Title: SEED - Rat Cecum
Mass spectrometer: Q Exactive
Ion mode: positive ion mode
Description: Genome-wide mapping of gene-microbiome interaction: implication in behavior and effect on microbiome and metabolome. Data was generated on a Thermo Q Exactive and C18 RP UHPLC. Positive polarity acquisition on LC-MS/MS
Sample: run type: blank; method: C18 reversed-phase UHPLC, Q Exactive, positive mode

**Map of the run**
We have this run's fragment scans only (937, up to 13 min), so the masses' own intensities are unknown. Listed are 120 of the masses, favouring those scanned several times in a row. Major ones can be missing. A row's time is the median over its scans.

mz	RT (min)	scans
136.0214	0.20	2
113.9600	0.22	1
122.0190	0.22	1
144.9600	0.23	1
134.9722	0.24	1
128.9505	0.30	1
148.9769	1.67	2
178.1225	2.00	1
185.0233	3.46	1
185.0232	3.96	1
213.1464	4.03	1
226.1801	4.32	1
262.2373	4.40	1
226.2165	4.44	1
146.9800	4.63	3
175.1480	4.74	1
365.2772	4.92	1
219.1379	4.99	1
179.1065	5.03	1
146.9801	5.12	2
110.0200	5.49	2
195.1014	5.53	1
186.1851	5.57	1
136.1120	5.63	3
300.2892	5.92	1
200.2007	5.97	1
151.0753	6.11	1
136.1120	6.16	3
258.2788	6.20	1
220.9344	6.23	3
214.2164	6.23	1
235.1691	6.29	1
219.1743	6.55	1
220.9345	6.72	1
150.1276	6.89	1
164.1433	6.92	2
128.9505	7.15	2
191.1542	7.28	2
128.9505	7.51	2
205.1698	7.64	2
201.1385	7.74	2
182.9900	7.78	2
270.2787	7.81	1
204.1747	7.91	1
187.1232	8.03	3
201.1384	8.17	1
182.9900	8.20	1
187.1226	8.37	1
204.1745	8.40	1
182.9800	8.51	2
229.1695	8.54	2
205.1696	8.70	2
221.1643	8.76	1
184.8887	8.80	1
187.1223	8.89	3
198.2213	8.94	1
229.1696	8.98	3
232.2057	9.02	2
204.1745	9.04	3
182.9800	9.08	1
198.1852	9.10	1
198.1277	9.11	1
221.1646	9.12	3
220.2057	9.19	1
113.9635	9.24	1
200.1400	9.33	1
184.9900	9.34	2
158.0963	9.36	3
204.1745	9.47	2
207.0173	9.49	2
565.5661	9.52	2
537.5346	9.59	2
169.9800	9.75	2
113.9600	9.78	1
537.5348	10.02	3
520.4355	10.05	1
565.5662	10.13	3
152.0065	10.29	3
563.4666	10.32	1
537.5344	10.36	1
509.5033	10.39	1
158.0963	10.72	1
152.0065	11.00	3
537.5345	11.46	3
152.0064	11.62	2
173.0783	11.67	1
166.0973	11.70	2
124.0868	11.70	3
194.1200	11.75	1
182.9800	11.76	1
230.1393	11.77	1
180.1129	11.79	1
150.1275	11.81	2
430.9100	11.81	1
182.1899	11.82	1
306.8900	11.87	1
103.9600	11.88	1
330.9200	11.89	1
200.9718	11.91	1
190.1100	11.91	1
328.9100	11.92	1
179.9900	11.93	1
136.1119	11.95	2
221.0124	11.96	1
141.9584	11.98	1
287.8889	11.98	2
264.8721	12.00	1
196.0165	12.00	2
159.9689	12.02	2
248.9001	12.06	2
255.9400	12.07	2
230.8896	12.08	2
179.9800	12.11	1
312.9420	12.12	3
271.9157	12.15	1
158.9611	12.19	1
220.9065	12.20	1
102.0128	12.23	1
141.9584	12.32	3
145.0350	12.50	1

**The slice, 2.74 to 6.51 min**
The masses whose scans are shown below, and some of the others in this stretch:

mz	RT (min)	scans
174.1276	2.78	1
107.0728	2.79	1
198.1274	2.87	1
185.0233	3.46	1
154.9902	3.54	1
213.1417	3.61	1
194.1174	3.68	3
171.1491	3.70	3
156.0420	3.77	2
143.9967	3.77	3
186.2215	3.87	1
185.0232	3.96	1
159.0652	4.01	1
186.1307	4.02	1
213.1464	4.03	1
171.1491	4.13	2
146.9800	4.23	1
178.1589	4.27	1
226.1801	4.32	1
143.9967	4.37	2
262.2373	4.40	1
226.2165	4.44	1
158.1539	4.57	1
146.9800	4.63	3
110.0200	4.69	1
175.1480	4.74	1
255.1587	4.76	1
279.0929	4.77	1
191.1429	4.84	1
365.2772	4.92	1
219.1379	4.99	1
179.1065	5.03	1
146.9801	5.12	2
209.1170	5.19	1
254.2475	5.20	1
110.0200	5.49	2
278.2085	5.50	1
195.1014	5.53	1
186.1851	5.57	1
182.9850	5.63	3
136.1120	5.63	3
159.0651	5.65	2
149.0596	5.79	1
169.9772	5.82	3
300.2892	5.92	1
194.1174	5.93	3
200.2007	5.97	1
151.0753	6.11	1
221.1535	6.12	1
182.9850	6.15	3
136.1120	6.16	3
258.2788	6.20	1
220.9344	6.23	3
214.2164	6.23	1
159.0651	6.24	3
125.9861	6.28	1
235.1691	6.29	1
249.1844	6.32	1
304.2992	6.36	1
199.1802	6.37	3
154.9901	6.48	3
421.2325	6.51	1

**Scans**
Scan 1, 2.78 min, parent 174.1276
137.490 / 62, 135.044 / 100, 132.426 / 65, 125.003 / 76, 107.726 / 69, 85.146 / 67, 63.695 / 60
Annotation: Best ion formula, uncertain: C12H16N+. Another ion of the same compound would help confirm this. Some main peaks are unassigned, so the spectrum may be mixed.

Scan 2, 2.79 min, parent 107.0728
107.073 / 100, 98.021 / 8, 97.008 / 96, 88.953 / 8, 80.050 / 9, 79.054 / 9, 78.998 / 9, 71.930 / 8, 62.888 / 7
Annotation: No formula scored well. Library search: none.

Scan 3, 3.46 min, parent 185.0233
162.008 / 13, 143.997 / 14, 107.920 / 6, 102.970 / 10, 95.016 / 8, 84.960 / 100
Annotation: Reads as calcium adduct ion (CaC5H9N2O3+). Estimated probability 0.93.

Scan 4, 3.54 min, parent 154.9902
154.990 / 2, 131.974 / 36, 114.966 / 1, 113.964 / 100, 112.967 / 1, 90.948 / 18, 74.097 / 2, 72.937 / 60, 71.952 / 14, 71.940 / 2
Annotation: Reads as inorganic or metal-containing ion. Estimated probability 0.80.

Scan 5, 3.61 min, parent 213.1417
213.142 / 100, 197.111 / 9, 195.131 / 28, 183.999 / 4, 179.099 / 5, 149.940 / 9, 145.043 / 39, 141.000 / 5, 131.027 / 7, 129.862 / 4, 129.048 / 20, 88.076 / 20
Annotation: Reads as inorganic or metal-containing ion. A better scan would help confirm this. Estimated probability 0.78.

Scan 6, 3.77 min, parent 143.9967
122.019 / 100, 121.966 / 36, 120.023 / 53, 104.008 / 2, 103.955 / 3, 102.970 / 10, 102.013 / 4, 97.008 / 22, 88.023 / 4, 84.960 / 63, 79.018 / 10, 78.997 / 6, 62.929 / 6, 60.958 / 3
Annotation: Reads as inorganic or metal-containing ion. A better scan would help confirm this. Estimated probability 0.78.

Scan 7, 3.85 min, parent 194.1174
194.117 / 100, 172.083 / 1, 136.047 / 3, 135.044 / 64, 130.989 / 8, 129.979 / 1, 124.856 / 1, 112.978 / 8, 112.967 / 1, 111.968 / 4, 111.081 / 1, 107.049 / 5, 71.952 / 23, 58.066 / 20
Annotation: Ion C11H16NO2+, likely [M]+ of C11H16NO2; structure open. Estimated probability 0.81.
Assigned peaks:
58.066 C3H8N+ loss of C8H8O2
107.049 C7H7O+ loss of C4H9NO
135.044 C8H7O2+ loss of C3H9N
194.117 C11H16NO2+ (precursor)
Candidates for C11H16NO2 [M]+, with the chance of each:
(4-carboxyphenyl)methyl-trimethylazanium, C[N+](C)(C)Cc1ccc(C(=O)O)cc1 (0.48)
(3-carboxyphenyl)methyl-trimethylazanium, C[N+](C)(C)Cc1cccc(C(=O)O)c1 (0.03)
none of these (0.49)

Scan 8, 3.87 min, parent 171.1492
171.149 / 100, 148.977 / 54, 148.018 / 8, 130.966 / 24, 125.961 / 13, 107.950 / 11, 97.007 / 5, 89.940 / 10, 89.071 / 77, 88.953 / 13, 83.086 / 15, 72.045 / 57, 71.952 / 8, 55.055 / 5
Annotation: [M+H]+ of C9H18N2O; best candidate, uncertain: 3-Cyclohexyl-1,1-dimethylurea, CN(C)C(=O)NC1CCCCC1. Estimated probability 0.59.
Assigned peaks:
55.055 C4H7+ loss of C5H12N2O
72.045 C3H6NO+ loss of C6H13N
83.086 C6H11+ loss of C3H8N2O
89.071 C3H9N2O+ loss of C6H10
171.149 C9H19N2O+ (precursor)
Candidates for C9H18N2O [M+H]+, with the chance of each:
3-Cyclohexyl-1,1-dimethylurea, CN(C)C(=O)NC1CCCCC1 (0.59)
none of these (0.41)

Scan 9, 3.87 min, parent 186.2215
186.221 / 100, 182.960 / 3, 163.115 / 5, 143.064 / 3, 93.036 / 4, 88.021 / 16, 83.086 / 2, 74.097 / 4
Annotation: The ion is C12H28N+.

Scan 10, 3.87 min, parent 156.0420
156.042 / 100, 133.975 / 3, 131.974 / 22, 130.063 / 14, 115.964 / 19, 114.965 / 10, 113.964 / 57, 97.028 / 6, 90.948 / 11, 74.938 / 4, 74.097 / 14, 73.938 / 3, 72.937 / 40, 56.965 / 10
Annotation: No formula scored well. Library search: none.

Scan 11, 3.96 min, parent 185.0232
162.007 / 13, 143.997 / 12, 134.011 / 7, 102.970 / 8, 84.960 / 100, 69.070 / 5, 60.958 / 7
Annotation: Reads as calcium adduct ion (CaC5H9N2O3+). Estimated probability 0.93.

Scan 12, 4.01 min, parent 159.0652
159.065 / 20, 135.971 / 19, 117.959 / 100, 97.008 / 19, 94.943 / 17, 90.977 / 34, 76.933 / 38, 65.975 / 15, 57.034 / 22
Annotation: Reads as inorganic or metal-containing ion. Estimated probability 0.80.

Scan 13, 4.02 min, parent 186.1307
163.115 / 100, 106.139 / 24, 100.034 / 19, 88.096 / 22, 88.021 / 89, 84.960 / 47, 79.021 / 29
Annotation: Best ion formula, uncertain: C10H20NS+. A better scan would help confirm this.

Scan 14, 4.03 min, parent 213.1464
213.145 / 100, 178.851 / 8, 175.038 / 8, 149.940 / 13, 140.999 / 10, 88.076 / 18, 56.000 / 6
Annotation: Reads as inorganic or metal-containing ion. A better scan would help confirm this. Estimated probability 0.78.

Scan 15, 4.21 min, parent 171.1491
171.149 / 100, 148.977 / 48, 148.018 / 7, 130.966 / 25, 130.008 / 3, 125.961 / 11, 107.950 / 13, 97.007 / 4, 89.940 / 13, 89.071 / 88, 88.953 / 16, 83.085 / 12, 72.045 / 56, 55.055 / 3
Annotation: [M+H]+ of C9H18N2O; best candidate, uncertain: 3-Cyclohexyl-1,1-dimethylurea, CN(C)C(=O)NC1CCCCC1. Estimated probability 0.60.
Assigned peaks:
72.045 C3H6NO+ loss of C6H13N
83.085 C6H11+ loss of C3H8N2O
89.071 C3H9N2O+ loss of C6H10
171.149 C9H19N2O+ (precursor)
Candidates for C9H18N2O [M+H]+, with the chance of each:
3-Cyclohexyl-1,1-dimethylurea, CN(C)C(=O)NC1CCCCC1 (0.60)
none of these (0.40)

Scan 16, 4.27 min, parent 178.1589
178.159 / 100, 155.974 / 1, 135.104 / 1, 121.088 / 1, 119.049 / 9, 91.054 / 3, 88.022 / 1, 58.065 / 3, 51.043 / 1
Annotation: Best ion formula, uncertain: C12H20N+.

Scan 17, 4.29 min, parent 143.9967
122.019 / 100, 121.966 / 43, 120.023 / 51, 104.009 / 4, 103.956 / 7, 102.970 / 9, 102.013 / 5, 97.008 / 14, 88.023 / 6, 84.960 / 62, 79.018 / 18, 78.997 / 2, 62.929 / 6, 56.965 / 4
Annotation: Reads as inorganic or metal-containing ion. A better scan would help confirm this. Estimated probability 0.78.

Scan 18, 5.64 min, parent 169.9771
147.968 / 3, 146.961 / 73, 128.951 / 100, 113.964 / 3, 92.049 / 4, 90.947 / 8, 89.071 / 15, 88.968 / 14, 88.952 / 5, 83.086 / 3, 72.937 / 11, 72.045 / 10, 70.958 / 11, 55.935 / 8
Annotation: Reads as inorganic or metal-containing ion. Estimated probability 0.80.

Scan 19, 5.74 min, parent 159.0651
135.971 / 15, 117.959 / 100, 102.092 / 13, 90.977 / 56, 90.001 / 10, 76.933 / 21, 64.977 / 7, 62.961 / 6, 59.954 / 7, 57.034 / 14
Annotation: Reads as inorganic or metal-containing ion. Estimated probability 0.80.

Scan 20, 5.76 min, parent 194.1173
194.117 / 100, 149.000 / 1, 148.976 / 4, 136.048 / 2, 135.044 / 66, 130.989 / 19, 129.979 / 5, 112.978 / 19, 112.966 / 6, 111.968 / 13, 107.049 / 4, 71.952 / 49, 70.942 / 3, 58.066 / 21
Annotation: Ion C11H16NO2+, likely [M]+ of C11H16NO2; structure open.

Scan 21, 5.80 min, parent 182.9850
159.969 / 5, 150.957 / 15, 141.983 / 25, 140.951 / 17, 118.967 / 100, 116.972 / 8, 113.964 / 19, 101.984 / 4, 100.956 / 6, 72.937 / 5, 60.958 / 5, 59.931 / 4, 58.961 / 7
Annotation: Reads as inorganic or metal-containing ion. Estimated probability 0.80.

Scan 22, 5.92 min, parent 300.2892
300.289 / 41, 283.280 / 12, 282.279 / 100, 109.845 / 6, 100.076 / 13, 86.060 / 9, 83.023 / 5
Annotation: Tentatively the lipid SPB 18:1;O2 (C18H37NO2, [M+H]+). Estimated probability 0.58.
Assigned peaks:
86.060 C4H8NO+
100.076 C5H10NO+
282.279 C18H36NO+ loss of H2O
300.289 C18H38NO2+ (precursor)

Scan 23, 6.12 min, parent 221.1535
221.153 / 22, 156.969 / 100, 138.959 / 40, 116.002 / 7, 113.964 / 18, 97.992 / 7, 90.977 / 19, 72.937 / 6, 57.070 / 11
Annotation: Best ion formula, uncertain: C14H21O2+. Another ion of the same compound would help confirm this. Some main peaks are unassigned, so the spectrum may be mixed.

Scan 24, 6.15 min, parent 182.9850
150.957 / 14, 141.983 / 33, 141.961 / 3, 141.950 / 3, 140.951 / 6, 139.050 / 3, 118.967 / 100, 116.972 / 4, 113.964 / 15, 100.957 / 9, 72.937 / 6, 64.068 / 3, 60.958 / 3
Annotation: Reads as inorganic or metal-containing ion. Estimated probability 0.80.

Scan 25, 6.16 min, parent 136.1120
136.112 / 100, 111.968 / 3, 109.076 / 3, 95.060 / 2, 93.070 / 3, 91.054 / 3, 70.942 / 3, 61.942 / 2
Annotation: The ion is C9H14N+.

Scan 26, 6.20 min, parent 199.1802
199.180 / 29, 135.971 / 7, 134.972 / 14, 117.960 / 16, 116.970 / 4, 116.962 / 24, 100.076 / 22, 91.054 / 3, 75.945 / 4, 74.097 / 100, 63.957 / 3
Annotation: Ion C11H23N2O+, likely [M+H]+ of C11H22N2O; structure open. Estimated probability 0.85. Likely class: Organic carbonic acids and derivatives. A better scan would help confirm this.
Assigned peaks:
74.097 C4H12N+ loss of C7H11NO
100.076 C5H10NO+ loss of C6H13N
199.180 C11H23N2O+ (precursor)
Candidates for C11H22N2O [M+H]+, with the chance of each:
3-cyclohexyl-1,1-diethylurea, CCN(CC)C(=O)NC1CCCCC1 (0.31)
none of these (0.69)

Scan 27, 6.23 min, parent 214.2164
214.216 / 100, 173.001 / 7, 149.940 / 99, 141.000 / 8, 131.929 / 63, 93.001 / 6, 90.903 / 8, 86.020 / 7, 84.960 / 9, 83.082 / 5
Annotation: Reads as inorganic or metal-containing ion. Estimated probability 0.80.

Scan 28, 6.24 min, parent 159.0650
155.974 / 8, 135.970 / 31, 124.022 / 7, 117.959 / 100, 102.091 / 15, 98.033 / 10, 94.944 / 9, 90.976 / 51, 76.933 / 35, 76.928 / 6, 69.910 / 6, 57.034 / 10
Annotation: Reads as inorganic or metal-containing ion. Estimated probability 0.80.

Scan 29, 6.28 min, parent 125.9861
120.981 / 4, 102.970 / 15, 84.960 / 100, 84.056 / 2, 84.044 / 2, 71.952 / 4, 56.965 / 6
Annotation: Reads as calcium adduct ion (CaC3H4NO2+). Estimated probability 0.65.

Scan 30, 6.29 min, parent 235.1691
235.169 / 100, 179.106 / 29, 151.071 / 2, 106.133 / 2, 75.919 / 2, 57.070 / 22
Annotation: Ion C15H23O2+, likely [M+H]+ of C15H22O2; structure open. Estimated probability 0.82.
Assigned peaks:
57.070 C4H9+ loss of C11H14O2
179.106 C11H15O2+ loss of C4H8
235.169 C15H23O2+ (precursor)
Candidates for C15H22O2 [M+H]+, with the chance of each:
3,5-Ditert-butyl-4-hydroxybenzaldehyde, CC(C)(C)c1cc(C=O)cc(C(C)(C)C)c1O (0.26)
3,5-Di-tert-butylsalicylaldehyde, CC(C)(C)c1cc(C=O)c(O)c(C(C)(C)C)c1 (0.07)
none of these (0.67)

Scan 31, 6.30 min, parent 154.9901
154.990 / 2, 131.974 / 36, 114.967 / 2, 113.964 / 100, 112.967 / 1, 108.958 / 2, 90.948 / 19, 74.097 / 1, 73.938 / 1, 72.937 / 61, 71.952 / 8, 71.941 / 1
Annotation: Reads as inorganic or metal-containing ion. Estimated probability 0.80.

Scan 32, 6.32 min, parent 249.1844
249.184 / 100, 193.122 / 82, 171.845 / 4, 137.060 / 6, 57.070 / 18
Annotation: [M+H]+ of C16H24O2, probably 3',5'-Bis(tert-butyl)-4'-hydroxyacetophenone, CC(=O)c1cc(C(C)(C)C)c(O)c(C(C)(C)C)c1. Estimated probability 0.76.
Assigned peaks:
57.070 C4H9+ (piece *C(C)(C)C)
137.060 C8H9O2+ loss of C8H16
193.122 C12H17O2+ (piece *c1cc(C(C)=O)cc(C(C)(C)C)c1O)
249.184 C16H25O2+ (precursor)
Candidates for C16H24O2 [M+H]+, with the chance of each:
3',5'-Bis(tert-butyl)-4'-hydroxyacetophenone, CC(=O)c1cc(C(C)(C)C)c(O)c(C(C)(C)C)c1 (0.76)
1-(3,5-ditert-butyl-2-hydroxyphenyl)ethanone, CC(=O)c1cc(C(C)(C)C)cc(C(C)(C)C)c1O (0.03)
7-tert-butyl-2,2,8-trimethyl-3,4-dihydrochromen-6-ol, Cc1c2c(cc(O)c1C(C)(C)C)CCC(C)(C)O2 (0.03)
none of these (0.18)

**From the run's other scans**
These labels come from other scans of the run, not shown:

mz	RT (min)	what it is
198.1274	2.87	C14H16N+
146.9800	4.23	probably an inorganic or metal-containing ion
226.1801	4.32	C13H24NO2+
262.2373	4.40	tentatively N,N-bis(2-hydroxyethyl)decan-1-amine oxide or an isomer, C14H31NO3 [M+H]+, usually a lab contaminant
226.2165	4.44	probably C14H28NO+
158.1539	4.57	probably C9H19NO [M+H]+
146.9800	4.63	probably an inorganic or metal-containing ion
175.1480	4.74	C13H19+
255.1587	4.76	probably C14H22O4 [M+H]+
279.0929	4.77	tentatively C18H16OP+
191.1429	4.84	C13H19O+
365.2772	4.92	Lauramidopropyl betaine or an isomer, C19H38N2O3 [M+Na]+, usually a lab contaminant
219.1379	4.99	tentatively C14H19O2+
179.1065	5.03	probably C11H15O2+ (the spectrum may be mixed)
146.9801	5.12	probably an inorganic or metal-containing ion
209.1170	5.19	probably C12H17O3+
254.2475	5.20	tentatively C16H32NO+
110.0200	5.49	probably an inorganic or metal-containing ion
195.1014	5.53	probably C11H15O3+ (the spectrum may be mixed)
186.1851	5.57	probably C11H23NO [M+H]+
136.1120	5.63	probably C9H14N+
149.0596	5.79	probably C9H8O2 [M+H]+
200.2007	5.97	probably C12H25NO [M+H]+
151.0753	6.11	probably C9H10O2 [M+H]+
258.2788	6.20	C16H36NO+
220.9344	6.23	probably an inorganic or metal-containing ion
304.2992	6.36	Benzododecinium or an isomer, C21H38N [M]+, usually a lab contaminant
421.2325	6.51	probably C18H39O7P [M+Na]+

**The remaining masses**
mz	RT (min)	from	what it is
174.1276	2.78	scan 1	tentatively C12H16N+ (the spectrum may be mixed)
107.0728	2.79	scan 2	unknown
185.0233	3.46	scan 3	probably a calcium adduct ion
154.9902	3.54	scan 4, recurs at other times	probably an inorganic or metal-containing ion (perhaps background, or a peak's tail)
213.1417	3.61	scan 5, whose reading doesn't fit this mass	unknown
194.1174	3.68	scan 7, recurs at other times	probably C11H16NO2 [M]+ (perhaps background, or a peak's tail)
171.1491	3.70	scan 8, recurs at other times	tentatively 3-Cyclohexyl-1,1-dimethylurea, C9H18N2O [M+H]+ (perhaps background, or a peak's tail)
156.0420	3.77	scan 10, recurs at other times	unknown (perhaps background, or a peak's tail)
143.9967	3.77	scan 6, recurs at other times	probably an inorganic or metal-containing ion (perhaps background, or a peak's tail)
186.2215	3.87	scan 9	probably C12H28N+
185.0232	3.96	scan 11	probably a calcium adduct ion
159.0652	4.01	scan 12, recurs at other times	probably an inorganic or metal-containing ion (perhaps background, or a peak's tail)
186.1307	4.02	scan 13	tentatively C10H20NS+
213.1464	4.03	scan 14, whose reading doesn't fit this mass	unknown
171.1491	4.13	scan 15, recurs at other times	tentatively 3-Cyclohexyl-1,1-dimethylurea, C9H18N2O [M+H]+ (perhaps background, or a peak's tail)
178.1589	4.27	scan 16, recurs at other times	tentatively C12H20N+ (perhaps background, or a peak's tail)
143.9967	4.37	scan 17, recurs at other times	probably an inorganic or metal-containing ion (perhaps background, or a peak's tail)
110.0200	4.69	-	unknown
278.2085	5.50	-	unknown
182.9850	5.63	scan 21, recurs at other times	probably an inorganic or metal-containing ion (perhaps background, or a peak's tail)
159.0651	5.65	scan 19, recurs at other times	probably an inorganic or metal-containing ion (perhaps background, or a peak's tail)
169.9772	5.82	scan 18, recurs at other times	probably an inorganic or metal-containing ion (perhaps background, or a peak's tail)
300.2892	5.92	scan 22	tentatively SPB 18:1;O2, C18H37NO2 [M+H]+
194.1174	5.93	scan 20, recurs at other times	probably C11H16NO2 [M]+ (perhaps background, or a peak's tail)
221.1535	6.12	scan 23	tentatively C14H21O2+ (the spectrum may be mixed)
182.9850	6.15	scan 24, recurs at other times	probably an inorganic or metal-containing ion (perhaps background, or a peak's tail)
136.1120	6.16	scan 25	probably C9H14N+
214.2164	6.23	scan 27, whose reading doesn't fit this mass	unknown
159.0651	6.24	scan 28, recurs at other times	probably an inorganic or metal-containing ion (perhaps background, or a peak's tail)
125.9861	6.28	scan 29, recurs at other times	probably a calcium adduct ion (perhaps background, or a peak's tail)
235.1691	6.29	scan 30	probably C15H22O2 [M+H]+
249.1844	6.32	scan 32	likely 3',5'-Bis(tert-butyl)-4'-hydroxyacetophenone, C16H24O2 [M+H]+, usually a lab contaminant
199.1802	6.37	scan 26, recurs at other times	probably C11H22N2O [M+H]+ (perhaps background, or a peak's tail)
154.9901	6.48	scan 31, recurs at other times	probably an inorganic or metal-containing ion (perhaps background, or a peak's tail)